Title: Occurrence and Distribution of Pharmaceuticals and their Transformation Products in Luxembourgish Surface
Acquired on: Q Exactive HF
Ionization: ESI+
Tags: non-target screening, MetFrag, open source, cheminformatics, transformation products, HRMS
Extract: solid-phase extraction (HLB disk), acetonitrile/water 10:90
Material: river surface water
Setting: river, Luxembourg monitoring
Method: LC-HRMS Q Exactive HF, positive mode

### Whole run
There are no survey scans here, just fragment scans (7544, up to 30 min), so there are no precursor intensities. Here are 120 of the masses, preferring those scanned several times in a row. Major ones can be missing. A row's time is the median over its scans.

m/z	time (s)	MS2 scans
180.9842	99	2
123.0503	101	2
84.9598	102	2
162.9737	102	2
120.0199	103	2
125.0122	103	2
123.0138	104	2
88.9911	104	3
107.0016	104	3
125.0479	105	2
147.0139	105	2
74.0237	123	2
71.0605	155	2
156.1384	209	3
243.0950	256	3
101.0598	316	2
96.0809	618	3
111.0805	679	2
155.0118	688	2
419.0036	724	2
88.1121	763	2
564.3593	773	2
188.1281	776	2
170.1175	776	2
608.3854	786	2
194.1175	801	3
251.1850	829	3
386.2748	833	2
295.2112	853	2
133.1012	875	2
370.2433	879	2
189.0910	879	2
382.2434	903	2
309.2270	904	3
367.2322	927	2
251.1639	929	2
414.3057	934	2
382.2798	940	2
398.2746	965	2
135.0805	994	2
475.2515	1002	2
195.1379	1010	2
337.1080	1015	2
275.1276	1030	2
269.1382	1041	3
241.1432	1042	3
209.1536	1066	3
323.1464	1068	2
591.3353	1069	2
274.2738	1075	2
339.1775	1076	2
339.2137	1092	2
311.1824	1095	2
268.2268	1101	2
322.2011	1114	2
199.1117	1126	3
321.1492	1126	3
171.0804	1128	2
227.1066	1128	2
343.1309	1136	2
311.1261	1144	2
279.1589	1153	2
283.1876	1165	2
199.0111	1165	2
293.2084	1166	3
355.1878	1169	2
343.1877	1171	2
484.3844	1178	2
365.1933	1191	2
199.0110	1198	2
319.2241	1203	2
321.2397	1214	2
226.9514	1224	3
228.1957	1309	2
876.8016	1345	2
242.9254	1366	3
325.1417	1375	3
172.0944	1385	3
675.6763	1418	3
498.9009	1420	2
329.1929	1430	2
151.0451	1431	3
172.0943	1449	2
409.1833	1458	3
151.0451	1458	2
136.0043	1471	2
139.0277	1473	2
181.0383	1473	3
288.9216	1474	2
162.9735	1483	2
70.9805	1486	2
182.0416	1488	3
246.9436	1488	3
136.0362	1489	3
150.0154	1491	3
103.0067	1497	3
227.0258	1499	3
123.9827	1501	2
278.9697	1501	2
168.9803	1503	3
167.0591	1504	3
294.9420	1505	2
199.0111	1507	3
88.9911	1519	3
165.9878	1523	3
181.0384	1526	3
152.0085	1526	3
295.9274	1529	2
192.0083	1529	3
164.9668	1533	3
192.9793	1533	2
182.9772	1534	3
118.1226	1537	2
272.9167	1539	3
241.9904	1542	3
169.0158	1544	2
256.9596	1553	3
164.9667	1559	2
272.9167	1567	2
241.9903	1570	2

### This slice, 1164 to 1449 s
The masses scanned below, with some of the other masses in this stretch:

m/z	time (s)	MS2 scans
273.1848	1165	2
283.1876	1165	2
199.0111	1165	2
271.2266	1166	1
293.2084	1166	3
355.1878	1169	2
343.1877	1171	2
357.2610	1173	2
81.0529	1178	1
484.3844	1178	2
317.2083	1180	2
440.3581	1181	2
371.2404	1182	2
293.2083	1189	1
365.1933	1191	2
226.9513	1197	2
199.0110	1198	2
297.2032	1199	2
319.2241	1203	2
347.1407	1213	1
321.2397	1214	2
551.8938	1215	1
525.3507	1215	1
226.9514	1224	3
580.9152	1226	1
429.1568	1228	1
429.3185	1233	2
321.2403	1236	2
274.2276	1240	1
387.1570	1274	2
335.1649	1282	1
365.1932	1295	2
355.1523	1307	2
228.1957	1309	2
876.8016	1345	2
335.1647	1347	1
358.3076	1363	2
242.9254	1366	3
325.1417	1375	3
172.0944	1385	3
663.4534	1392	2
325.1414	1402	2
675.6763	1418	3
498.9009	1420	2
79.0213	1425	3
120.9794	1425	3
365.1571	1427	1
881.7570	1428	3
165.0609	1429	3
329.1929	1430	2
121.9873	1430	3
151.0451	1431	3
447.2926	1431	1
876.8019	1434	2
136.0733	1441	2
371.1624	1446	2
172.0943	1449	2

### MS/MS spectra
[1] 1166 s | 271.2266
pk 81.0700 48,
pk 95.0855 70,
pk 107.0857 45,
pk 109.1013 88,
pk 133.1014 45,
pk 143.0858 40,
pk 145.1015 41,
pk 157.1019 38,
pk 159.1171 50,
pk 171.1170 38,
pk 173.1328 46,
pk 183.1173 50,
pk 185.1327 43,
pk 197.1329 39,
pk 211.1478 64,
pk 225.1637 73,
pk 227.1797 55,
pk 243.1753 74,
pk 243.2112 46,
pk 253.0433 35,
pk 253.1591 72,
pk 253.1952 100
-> Best ion formula, uncertain: C16H31O3+. A better scan would help confirm this.

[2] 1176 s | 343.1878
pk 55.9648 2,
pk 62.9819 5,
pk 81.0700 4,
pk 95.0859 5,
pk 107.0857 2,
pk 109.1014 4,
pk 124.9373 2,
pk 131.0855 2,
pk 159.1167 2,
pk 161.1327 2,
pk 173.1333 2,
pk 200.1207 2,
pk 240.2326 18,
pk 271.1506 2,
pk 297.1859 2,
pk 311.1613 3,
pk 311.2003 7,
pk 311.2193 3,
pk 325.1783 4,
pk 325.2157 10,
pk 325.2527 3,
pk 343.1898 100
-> Best ion formula, uncertain: C19H28NaO4+. Another ion of the same compound would help confirm this.

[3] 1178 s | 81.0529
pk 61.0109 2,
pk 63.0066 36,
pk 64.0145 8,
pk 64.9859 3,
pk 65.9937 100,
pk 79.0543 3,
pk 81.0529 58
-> Best ion formula, uncertain: C5H6N+. The selected precursor is its M+1 isotope peak.

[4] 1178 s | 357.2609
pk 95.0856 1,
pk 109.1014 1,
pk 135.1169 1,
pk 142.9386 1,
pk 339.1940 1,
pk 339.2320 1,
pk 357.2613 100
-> Ion formula C18H38NaO5+; adduct and structure open. Another ion of the same compound would help confirm this.

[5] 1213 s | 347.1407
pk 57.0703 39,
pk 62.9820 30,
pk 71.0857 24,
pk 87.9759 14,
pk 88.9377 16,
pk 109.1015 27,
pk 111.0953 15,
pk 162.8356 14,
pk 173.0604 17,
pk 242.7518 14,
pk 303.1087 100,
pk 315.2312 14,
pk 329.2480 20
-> Ion formula C21H24KO2+; adduct and structure open. Another ion of the same compound would help confirm this.

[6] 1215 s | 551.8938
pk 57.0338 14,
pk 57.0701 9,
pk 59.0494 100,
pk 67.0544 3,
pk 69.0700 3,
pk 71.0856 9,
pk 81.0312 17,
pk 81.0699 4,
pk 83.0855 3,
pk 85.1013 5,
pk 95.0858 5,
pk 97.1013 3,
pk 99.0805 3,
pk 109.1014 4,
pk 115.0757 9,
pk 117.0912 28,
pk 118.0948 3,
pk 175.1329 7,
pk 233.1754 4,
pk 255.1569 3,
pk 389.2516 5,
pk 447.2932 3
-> By mass alone: 117.0912 C6H13O2+, 115.0757 C6H11O2+, 95.0858 C7H11+, 85.1013 C6H13+, 71.0856 C5H11+, 59.0494 C3H7O+, 57.0701 C4H9+, 57.0338 C3H5O+. No formula scored well. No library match.

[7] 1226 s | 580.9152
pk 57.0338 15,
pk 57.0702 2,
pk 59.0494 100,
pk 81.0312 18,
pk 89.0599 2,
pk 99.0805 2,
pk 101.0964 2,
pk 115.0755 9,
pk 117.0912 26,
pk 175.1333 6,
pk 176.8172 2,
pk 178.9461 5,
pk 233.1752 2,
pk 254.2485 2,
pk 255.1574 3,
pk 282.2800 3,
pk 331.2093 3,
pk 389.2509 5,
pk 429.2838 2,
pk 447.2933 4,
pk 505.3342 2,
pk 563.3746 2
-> By mass alone: 117.0912 C6H13O2+, 115.0755 C6H11O2+, 59.0494 C3H7O+, 57.0338 C3H5O+. No formula scored well. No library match.

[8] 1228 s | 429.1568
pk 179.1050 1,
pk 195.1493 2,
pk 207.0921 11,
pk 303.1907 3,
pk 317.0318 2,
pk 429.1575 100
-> Best ion formula, uncertain: C20H32Cl2NaO4+. Another ion of the same compound would help confirm this. Confidence 0.65.
Peak assignments: 179.1050 C9H16NaO2+; 317.0318 C12H16Cl2NaO4+; 429.1575 precursor

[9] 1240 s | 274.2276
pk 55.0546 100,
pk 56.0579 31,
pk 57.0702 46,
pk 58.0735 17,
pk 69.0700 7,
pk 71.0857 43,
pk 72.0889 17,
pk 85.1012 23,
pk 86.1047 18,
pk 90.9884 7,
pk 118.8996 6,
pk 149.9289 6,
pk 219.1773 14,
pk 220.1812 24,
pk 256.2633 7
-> C17H28N3+; most likely C17H27N3 as [M+H]+. No structure assigned. Confidence 0.79.
Peak assignments: 55.0546 C4H7+; 57.0702 C4H9+; 69.0700 C5H9+; 71.0857 C5H11+; 85.1012 C6H13+; 220.1812 C13H22N3+ loss of C4H6

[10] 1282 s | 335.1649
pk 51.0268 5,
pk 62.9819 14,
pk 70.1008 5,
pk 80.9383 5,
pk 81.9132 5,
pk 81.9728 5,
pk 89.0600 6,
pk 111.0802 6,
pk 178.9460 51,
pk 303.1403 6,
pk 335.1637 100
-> Precursor loses CH4O to 303.1403. By mass alone: 111.0802 C7H11O+, 89.0600 C4H9O2+. No formula scored well. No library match.

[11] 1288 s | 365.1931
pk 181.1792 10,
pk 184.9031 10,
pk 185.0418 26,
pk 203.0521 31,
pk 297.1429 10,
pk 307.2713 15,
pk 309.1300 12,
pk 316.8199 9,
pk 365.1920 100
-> Best ion formula, uncertain: C18H30NaO6+.

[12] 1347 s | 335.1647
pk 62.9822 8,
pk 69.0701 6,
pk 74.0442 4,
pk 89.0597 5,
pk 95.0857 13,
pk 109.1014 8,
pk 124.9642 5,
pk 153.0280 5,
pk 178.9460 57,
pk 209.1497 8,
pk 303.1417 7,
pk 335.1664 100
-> By mass alone: 109.1014 C8H13+, 95.0857 C7H11+, 89.0597 C4H9O2+, 69.0701 C5H9+. No formula scored well. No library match.

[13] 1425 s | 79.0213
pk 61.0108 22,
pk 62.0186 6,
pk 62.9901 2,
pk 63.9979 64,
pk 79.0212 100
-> [M+H]+ of C2H6OS: Dimethyl sulfoxide, C[S+](C)[O-]. Confidence 0.90.
Peak assignments: 61.0108 C2H5S+ loss of H2O; 79.0212 precursor
Structure candidates for C2H6OS [M+H]+, most likely first: Dimethyl sulfoxide, C[S+](C)[O-] 90%; not listed 10%

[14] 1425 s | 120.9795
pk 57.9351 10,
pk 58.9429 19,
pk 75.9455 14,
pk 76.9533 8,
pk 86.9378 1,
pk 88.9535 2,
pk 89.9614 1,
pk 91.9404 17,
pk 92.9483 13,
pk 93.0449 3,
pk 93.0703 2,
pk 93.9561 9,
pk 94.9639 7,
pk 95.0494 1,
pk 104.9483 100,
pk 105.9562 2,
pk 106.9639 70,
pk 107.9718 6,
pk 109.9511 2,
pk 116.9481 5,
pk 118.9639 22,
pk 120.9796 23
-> Reads as inorganic or metal-containing ion. Confidence 0.80.

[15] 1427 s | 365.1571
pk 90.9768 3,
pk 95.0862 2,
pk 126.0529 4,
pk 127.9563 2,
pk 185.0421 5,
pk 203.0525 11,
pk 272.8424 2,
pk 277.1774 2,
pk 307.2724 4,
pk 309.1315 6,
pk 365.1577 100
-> C17H26NaO7+; most likely C17H26O7 as [M+Na]+. No structure assigned. Confidence 0.87.
Peak assignments: 95.0862 C7H11+; 185.0421 C6H10NaO5+; 203.0525 C6H12NaO6+; 277.1774 C15H26NaO3+ loss of C2O4; 309.1315 C14H22NaO6+ loss of C3H4O; 365.1577 precursor

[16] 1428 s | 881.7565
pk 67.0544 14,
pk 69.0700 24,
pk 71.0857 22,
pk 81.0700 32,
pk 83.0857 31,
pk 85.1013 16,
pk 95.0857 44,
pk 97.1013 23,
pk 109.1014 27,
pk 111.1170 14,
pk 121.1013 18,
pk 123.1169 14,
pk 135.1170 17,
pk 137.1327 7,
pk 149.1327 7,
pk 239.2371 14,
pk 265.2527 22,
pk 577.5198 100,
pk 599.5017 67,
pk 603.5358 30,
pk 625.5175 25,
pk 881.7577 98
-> C55H102NaO6+; most likely C55H102O6 as [M+Na]+. No structure assigned. Confidence 0.92. Likely class: Glycerolipids.
Peak assignments: 67.0544 C5H7+; 69.0700 C5H9+; 71.0857 C5H11+; 81.0700 C6H9+; 83.0857 C6H11+; 85.1013 C6H13+; 95.0857 C7H11+; 97.1013 C7H13+; 109.1014 C8H13+; 111.1170 C8H15+; 121.1013 C9H13+; 123.1169 C9H15+; 135.1170 C10H15+; 137.1327 C10H17+; 149.1327 C11H17+; 239.2371 C16H31O+; 265.2527 C18H33O+; 577.5198 C37H69O4+; 599.5017 C37H68NaO4+; 603.5358 C39H71O4+; 625.5175 C39H70NaO4+; 881.7577 precursor

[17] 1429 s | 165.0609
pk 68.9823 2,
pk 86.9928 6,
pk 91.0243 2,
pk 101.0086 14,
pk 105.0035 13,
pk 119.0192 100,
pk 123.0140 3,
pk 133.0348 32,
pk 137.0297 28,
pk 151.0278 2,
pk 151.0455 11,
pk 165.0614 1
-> Probably not a sample metabolite as such: magnesium adduct ion, MgC4H13O5+. Confidence 0.94.

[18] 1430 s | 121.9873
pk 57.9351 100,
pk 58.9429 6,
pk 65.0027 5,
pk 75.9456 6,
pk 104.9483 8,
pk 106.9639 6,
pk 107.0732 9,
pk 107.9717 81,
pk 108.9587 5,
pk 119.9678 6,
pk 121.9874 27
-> Reads as inorganic or metal-containing ion. Confidence 0.80.

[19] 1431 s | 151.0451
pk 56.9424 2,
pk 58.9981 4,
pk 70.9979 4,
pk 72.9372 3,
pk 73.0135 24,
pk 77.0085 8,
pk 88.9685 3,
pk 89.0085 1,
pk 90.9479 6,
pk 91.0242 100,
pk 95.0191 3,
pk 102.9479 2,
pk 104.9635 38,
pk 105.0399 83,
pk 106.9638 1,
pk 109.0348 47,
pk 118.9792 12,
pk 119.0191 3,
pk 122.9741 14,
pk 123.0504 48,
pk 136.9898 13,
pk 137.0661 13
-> Precursor loses CO to 123.0504, C2H2O to 109.0348, CH2O2 to 105.0399, C2H4O2 to 91.0242. No formula scored well. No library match.

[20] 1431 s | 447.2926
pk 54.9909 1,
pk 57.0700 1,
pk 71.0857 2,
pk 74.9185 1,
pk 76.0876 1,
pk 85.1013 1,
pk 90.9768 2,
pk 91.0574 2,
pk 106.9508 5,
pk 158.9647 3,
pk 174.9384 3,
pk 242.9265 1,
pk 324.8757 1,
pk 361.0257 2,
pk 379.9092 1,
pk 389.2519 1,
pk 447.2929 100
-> By mass alone: 85.1013 C6H13+, 76.0876 C2H10N3+, 71.0857 C5H11+, 57.0700 C4H9+. No formula scored well. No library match.

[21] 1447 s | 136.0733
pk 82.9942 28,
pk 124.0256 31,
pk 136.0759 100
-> Best ion formula, uncertain: C6H11NNaO+. A better scan would help confirm this.

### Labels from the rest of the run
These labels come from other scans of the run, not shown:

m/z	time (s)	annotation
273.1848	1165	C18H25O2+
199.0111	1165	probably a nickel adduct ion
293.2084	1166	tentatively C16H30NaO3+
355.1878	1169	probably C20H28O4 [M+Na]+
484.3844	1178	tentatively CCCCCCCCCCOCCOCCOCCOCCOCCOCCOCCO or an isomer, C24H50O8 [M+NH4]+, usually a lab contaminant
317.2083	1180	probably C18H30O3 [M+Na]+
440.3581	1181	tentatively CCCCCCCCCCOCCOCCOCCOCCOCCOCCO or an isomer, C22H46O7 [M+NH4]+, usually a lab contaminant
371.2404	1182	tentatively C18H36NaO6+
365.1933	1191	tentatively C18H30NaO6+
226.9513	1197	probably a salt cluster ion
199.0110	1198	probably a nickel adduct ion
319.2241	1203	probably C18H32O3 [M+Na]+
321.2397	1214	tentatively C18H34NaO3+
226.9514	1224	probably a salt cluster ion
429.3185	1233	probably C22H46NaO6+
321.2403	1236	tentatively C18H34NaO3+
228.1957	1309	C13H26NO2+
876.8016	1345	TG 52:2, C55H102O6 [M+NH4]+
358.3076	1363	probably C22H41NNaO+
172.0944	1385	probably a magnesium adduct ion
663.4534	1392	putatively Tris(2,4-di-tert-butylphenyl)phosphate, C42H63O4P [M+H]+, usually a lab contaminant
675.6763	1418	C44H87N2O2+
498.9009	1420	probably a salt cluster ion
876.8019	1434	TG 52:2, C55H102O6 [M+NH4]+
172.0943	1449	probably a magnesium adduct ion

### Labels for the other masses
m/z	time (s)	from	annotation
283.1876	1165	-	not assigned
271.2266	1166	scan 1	tentatively C16H31O3+
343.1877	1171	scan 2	tentatively C19H28NaO4+
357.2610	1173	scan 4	probably C18H38NaO5+
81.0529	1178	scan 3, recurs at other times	perhaps an isotope peak of C5H6N+ (perhaps background, or a peak's tail)
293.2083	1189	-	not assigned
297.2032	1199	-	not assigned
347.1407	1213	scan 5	probably C21H24KO2+
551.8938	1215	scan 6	not assigned
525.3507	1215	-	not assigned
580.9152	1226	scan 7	not assigned
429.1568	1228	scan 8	tentatively C20H32Cl2NaO4+
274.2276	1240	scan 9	probably C17H27N3 [M+H]+
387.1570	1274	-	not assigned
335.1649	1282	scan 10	not assigned
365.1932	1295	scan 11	tentatively C18H30NaO6+
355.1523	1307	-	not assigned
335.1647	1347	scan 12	not assigned
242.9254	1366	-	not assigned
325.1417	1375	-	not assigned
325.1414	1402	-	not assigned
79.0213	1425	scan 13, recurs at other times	Dimethyl sulfoxide, C2H6OS [M+H]+, usually a lab contaminant (perhaps background, or a peak's tail)
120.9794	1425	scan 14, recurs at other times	probably an inorganic or metal-containing ion (perhaps background, or a peak's tail)
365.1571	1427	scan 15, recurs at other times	probably C17H26O7 [M+Na]+ (perhaps background, or a peak's tail)
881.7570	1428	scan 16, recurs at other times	probably C55H102O6 [M+Na]+ (perhaps background, or a peak's tail)
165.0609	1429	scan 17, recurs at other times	probably a magnesium adduct ion (perhaps background, or a peak's tail)
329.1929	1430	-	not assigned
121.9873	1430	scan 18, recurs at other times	probably an inorganic or metal-containing ion (perhaps background, or a peak's tail)
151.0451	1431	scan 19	not assigned
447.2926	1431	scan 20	not assigned
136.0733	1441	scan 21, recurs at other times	tentatively C6H11NNaO+ (perhaps background, or a peak's tail)
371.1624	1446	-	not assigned